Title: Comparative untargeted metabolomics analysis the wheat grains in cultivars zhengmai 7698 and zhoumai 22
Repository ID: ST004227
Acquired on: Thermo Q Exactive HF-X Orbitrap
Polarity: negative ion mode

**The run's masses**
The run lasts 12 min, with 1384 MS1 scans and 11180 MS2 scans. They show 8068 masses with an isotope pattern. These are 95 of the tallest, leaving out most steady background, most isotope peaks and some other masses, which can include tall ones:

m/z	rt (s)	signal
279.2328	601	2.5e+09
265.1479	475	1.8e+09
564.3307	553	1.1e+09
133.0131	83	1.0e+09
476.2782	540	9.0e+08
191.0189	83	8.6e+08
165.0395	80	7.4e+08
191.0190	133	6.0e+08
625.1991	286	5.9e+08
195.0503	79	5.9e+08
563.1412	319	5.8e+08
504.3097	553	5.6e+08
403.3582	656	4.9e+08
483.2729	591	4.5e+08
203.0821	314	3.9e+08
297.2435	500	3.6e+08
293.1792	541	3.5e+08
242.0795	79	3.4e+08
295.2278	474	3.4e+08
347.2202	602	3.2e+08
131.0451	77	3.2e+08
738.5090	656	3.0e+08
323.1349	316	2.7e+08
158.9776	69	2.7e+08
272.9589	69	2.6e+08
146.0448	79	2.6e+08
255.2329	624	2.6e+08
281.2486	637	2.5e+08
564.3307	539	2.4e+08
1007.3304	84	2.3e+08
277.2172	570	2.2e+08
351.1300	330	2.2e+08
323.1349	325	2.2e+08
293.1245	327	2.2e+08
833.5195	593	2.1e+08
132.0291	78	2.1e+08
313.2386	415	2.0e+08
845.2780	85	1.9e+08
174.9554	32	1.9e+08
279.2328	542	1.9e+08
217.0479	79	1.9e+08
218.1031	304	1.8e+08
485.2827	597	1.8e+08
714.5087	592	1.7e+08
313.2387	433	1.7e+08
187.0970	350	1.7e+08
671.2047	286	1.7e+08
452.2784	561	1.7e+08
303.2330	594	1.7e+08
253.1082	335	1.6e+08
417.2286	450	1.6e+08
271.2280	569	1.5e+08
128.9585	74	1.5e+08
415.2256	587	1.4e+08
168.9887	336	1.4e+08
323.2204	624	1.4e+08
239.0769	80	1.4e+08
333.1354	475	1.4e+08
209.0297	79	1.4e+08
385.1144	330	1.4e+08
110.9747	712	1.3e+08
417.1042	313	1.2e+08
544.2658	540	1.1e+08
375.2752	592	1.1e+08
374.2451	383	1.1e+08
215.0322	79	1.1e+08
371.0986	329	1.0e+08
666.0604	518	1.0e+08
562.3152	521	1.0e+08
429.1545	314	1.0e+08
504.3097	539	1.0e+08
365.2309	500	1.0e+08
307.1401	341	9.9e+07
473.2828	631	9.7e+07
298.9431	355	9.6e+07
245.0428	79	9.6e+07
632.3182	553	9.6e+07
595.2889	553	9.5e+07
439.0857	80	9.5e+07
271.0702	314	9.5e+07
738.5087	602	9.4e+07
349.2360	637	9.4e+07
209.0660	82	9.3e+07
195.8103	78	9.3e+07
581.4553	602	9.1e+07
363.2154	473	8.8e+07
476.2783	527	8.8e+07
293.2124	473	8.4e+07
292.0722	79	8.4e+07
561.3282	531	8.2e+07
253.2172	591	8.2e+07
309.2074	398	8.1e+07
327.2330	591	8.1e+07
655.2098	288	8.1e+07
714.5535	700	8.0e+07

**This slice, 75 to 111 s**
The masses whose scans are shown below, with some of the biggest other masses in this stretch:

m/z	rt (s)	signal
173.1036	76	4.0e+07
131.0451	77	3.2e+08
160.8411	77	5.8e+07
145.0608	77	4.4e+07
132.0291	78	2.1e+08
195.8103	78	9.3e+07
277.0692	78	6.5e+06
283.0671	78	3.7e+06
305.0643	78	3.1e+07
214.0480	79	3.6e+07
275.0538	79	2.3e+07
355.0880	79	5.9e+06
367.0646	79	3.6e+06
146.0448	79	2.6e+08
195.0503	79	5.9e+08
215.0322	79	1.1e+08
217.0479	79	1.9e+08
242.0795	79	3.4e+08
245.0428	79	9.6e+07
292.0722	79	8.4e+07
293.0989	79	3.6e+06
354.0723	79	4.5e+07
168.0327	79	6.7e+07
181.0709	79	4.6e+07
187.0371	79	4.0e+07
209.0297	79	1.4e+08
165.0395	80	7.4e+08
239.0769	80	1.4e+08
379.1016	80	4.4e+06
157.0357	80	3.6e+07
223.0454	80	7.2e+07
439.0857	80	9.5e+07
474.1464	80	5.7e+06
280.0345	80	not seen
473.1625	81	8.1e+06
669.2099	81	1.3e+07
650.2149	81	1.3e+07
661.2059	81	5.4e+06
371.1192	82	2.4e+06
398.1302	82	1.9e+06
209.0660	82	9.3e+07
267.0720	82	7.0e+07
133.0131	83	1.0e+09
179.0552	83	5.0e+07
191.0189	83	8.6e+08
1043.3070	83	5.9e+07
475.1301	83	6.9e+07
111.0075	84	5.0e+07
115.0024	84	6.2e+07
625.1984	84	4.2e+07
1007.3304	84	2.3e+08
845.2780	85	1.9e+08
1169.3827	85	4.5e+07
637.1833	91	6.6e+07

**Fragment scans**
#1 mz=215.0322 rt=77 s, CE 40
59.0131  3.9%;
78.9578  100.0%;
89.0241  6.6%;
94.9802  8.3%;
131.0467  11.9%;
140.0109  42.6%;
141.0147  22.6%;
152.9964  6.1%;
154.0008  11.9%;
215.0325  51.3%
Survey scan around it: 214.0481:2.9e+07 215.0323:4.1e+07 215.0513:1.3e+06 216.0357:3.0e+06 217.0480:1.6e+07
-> Ion formula probably C5H12O7P-. (p = 0.67).
Peak assignments:
  78.9578: O3P-
  89.0241: C3H5O3-
  215.0325: precursor
Ranked candidates for C5H13O7P [M-H]-:
  2,3-dihydroxypropyl 2-hydroxyethyl hydrogen phosphate, O=P(O)(OCCO)OCC(O)CO, p=9%
  [2-hydroxy-3-(2-hydroxyethoxy)propyl] dihydrogen phosphate, O=P(O)(O)OCC(O)COCCO, p=5%
  2-C-Methylerythritol 4-phosphate, CC(O)(CO)C(O)COP(=O)(O)O, p=4%
  other, p=82%

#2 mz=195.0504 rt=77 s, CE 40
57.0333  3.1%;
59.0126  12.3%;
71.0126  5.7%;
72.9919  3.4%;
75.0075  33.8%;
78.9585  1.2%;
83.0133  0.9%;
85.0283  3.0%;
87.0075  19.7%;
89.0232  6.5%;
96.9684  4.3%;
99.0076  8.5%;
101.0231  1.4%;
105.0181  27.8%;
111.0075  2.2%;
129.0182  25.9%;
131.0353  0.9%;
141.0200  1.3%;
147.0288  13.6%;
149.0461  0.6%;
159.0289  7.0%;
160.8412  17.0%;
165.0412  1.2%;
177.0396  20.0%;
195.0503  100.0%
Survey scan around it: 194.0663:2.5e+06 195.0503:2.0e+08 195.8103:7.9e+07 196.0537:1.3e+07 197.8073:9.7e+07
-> Likely Gluconic acid, O=C(O)C(O)C(O)C(O)C(O)CO or a close isomer (C6H12O7, [M-H]-). (p = 0.87).
Peak assignments:
  57.0333: C3H5O-
  59.0126: C2H3O2-
  71.0126: C3H3O2-
  72.9919: C2HO3-
  75.0075: C2H3O3-
  85.0283: C4H5O2-
  87.0075: C3H3O3-
  89.0232: C3H5O3-
  99.0076: C4H3O3-
  101.0231: C4H5O3- (loss of C2H6O4)
  105.0181: C3H5O4- (loss of C3H6O3)
  111.0075: C5H3O3-
  129.0182: C5H5O4-
  147.0288: C5H7O5- (loss of CH4O2)
  159.0289: C6H7O5- (loss of 2 H2O)
  177.0396: C6H9O6- (loss of H2O)
  195.0503: precursor

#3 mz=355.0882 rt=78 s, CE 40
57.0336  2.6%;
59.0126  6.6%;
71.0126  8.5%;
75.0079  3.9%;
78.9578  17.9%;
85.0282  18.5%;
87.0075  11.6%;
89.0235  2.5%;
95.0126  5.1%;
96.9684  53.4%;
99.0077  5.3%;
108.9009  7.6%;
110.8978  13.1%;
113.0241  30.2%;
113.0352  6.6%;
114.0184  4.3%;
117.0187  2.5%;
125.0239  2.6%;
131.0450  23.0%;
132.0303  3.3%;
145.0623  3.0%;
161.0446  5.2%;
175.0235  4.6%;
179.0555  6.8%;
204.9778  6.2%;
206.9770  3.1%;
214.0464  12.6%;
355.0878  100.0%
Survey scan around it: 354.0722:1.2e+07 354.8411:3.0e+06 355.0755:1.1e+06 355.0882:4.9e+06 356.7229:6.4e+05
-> C12H19O12-; most likely C12H20O12 as [M-H]-. No structure assigned.

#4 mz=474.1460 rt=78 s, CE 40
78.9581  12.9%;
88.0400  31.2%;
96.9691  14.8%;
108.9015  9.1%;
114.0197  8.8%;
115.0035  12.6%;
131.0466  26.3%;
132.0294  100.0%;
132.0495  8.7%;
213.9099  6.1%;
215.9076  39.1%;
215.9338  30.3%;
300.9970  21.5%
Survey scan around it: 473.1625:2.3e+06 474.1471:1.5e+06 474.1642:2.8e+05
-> Not annotated.

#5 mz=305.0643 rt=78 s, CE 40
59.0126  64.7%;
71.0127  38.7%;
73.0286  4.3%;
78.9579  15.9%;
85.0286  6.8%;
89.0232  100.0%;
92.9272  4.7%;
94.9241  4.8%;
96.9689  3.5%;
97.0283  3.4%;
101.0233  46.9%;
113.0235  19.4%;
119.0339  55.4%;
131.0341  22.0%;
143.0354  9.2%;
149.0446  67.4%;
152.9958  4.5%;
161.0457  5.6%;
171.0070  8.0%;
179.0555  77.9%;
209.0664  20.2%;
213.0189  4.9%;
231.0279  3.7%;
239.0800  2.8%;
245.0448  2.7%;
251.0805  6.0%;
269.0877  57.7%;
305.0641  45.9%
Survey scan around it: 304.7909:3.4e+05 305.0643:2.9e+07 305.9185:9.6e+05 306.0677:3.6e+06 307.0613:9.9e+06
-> C9H18ClO9-; most likely C9H18O9 as [M+Cl]-. No structure assigned. (p = 0.77).
Peak assignments:
  59.0126: C2H3O2-
  71.0127: C3H3O2-
  73.0286: C3H5O2-
  78.9579: CClO2-
  85.0286: C4H5O2-
  89.0232: C3H5O3-
  101.0233: C4H5O3-
  113.0235: C5H5O3-
  119.0339: C4H7O4-
  131.0341: C5H7O4-
  149.0446: C5H9O5-
  152.9958: C4H6ClO4-
  179.0555: C6H11O6-
  305.0641: precursor

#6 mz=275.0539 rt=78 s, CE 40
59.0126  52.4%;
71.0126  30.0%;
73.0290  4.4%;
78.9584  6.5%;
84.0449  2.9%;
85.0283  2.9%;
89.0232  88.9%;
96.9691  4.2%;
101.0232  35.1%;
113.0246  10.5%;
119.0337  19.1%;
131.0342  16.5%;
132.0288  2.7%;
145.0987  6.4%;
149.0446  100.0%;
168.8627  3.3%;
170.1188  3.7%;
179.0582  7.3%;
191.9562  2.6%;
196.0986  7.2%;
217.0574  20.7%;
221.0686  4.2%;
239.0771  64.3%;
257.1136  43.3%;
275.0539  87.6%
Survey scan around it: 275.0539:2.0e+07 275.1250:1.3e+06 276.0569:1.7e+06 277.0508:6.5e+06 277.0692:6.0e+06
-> Unassigned.

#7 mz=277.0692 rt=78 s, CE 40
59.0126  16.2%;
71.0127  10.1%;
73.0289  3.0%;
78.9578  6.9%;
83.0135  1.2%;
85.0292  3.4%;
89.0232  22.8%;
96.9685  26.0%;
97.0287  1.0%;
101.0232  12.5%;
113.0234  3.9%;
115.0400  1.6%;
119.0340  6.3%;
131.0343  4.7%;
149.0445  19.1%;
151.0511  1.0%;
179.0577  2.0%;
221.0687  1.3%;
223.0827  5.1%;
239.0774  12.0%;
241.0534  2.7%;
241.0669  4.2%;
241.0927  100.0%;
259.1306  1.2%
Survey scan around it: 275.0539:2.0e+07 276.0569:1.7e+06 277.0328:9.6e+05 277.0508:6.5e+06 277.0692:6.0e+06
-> C8H18ClO8-; most likely C8H18O8 as [M+Cl]-. No structure assigned. The spectrum may be mixed.

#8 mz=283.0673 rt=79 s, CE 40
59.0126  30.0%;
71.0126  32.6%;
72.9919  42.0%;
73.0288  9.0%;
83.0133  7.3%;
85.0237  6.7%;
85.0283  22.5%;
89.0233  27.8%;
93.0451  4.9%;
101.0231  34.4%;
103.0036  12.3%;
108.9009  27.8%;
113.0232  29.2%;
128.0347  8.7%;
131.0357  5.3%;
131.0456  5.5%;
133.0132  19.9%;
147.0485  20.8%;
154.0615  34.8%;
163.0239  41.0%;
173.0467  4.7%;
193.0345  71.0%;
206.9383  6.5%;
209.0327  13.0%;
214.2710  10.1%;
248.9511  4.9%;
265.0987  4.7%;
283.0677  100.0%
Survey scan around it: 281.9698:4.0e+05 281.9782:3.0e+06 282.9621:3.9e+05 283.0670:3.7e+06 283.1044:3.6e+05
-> Neutral losses: C6H12O6 to 103.0036.

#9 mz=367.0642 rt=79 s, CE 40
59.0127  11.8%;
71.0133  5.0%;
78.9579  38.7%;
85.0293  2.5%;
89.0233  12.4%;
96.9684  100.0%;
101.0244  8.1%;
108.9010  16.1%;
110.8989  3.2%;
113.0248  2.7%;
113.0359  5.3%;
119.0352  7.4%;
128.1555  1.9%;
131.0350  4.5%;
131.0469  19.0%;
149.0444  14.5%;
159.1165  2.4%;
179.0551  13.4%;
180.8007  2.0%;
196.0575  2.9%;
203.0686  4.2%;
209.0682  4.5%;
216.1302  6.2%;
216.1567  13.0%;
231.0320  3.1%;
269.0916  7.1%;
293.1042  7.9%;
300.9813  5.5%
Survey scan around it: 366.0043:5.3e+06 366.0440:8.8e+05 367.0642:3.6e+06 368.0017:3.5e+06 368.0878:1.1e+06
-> Formula candidates: C9H20O13P-, score 0.60. Top candidate: [M-H]- of C9H21O13P. Assuming C9H20O13P-: peaks explained: 203.0686 C5H16O6P-, 179.0551 C6H11O6-, 149.0444 C5H9O5-, 131.0350 C5H7O4-, 119.0352 C4H7O4-, 113.0359 C2H10O3P-, 101.0244 C4H5O3-, 96.9684 H2O4P-, 89.0233 C3H5O3-, 78.9579 O3P-, 71.0133 C3H3O2-, 59.0127 C2H3O2-.

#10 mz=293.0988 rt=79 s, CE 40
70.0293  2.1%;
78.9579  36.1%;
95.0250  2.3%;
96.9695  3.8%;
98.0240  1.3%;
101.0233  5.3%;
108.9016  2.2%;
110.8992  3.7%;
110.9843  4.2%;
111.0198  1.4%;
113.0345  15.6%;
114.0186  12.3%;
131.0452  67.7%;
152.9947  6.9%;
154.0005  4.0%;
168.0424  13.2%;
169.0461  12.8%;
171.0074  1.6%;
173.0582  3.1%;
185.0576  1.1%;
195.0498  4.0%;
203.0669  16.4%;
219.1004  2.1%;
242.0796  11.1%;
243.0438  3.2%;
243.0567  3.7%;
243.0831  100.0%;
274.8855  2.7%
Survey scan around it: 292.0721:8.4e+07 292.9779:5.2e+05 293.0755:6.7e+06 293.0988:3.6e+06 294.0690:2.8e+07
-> C10H17N2O8-; most likely C10H18N2O8 as [M-H]-. No structure assigned. The spectrum may be mixed.

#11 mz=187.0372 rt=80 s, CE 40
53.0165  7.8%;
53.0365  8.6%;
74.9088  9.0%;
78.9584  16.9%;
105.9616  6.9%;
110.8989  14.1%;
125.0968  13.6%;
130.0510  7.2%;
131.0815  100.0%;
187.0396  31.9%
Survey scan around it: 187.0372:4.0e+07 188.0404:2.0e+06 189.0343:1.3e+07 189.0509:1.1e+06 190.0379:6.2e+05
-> Unknown.

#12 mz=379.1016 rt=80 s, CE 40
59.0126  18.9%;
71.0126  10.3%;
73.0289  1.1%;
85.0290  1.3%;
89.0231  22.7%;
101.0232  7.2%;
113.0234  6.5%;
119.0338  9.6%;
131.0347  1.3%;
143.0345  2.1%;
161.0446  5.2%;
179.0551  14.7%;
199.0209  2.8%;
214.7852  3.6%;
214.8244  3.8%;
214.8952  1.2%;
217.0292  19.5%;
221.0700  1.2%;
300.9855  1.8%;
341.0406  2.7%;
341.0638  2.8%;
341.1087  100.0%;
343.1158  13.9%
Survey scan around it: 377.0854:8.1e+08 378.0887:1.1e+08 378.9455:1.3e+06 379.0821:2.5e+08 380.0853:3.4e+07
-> Unknown. The spectrum may be mixed.

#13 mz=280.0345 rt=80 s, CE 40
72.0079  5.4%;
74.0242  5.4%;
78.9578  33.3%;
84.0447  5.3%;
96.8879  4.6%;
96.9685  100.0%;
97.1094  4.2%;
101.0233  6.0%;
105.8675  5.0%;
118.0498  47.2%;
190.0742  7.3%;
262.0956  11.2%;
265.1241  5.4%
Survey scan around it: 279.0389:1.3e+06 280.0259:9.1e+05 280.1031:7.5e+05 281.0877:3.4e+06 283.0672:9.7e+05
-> Reads as inorganic or metal-containing ion. (p = 0.80)

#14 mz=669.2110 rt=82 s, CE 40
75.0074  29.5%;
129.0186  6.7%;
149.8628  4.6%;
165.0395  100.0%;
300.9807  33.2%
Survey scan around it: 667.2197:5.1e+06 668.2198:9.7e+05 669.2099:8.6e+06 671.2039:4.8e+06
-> Formula candidates: C24H37N4O18-, score 0.16.

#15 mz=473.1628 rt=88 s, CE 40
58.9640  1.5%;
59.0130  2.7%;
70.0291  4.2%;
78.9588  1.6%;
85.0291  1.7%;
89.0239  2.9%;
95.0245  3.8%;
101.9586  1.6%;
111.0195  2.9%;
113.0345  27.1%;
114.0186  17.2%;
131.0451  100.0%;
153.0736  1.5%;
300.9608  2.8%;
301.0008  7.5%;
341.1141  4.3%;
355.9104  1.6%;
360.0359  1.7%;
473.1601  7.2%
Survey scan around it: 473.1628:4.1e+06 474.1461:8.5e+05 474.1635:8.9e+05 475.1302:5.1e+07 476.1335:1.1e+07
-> Not annotated.

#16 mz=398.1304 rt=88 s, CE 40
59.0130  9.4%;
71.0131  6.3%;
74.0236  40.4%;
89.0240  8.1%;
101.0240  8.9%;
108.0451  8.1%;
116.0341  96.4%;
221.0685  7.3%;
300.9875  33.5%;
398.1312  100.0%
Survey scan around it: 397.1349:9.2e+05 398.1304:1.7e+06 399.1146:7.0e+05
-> Neutral losses: C12H20O10 to 74.0236.

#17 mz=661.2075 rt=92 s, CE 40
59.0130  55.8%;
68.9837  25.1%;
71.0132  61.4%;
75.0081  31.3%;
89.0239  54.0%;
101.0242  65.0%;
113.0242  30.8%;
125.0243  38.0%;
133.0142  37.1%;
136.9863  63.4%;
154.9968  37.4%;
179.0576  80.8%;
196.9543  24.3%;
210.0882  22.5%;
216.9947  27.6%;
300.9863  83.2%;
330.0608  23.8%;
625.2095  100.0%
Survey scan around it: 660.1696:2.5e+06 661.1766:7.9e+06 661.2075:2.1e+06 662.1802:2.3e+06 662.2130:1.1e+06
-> Not annotated. The spectrum may be mixed.

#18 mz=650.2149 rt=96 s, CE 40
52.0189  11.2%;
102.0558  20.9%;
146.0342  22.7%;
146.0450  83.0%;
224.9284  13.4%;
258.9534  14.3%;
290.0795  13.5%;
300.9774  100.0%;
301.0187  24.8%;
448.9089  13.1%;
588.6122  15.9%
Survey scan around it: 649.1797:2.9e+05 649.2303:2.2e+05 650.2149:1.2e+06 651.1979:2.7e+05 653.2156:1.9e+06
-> Unknown.

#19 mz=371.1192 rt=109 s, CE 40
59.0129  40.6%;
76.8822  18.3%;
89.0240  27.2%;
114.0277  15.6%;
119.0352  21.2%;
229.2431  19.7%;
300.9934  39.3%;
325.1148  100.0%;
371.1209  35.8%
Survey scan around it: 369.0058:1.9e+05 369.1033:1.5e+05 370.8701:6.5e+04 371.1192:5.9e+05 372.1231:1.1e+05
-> The ion is C13H23O12-. Another ion of the same compound would help confirm this.

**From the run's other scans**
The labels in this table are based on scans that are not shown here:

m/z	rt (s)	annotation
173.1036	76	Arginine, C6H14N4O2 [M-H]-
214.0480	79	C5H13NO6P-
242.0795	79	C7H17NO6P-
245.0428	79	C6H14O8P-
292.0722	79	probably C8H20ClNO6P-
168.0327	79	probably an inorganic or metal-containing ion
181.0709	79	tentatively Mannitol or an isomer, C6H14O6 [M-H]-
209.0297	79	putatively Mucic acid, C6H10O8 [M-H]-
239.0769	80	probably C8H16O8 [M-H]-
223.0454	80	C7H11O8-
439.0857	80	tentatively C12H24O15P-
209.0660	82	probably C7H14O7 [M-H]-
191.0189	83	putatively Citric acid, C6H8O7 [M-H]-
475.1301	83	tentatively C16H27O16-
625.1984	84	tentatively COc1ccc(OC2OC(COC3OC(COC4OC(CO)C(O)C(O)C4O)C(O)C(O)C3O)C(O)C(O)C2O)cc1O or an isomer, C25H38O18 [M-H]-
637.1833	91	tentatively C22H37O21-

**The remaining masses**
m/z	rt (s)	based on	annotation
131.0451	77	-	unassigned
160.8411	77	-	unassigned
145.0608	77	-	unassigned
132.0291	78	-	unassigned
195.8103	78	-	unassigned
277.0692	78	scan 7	probably C8H18O8 [M+Cl]- (the spectrum may be mixed)
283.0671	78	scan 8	unassigned
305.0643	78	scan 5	probably C9H18O9 [M+Cl]-
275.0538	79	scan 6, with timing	probably [M+Cl]- of the molecule that gives 239.0769 (C8H16O8)
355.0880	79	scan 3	probably C12H20O12 [M-H]-
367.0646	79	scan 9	unassigned
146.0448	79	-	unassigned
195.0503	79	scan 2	likely Gluconic acid or an isomer, C6H12O7 [M-H]-
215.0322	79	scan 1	tentatively C5H12O7P-
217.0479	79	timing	probably [M+Cl]- of the molecule that gives 181.0709 (tentatively Mannitol or an isomer)
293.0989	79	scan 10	probably C10H18N2O8 [M-H]- (the spectrum may be mixed)
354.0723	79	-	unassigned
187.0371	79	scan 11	unassigned
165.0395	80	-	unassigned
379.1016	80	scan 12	unassigned
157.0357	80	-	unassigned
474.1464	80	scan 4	unassigned
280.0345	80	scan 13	probably an inorganic or metal-containing ion (not in the survey scan, so doubtful)
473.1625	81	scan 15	unassigned
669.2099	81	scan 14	unassigned
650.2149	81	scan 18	unassigned
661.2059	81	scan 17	unassigned
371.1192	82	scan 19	probably C13H23O12-
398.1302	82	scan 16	unassigned
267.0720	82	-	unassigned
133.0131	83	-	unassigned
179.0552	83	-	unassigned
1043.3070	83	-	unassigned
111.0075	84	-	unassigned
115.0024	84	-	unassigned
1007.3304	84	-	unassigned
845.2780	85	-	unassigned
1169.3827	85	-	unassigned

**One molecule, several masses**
- At 79 s, 2 masses probably come from one molecule, tentatively Mannitol or an isomer (C6H14O6): 181.0709 [M-H]- and 217.0479 [M+Cl]-.
- At 80 s, 2 masses probably come from one molecule, C8H16O8: 239.0769 [M-H]- and 275.0538 [M+Cl]-.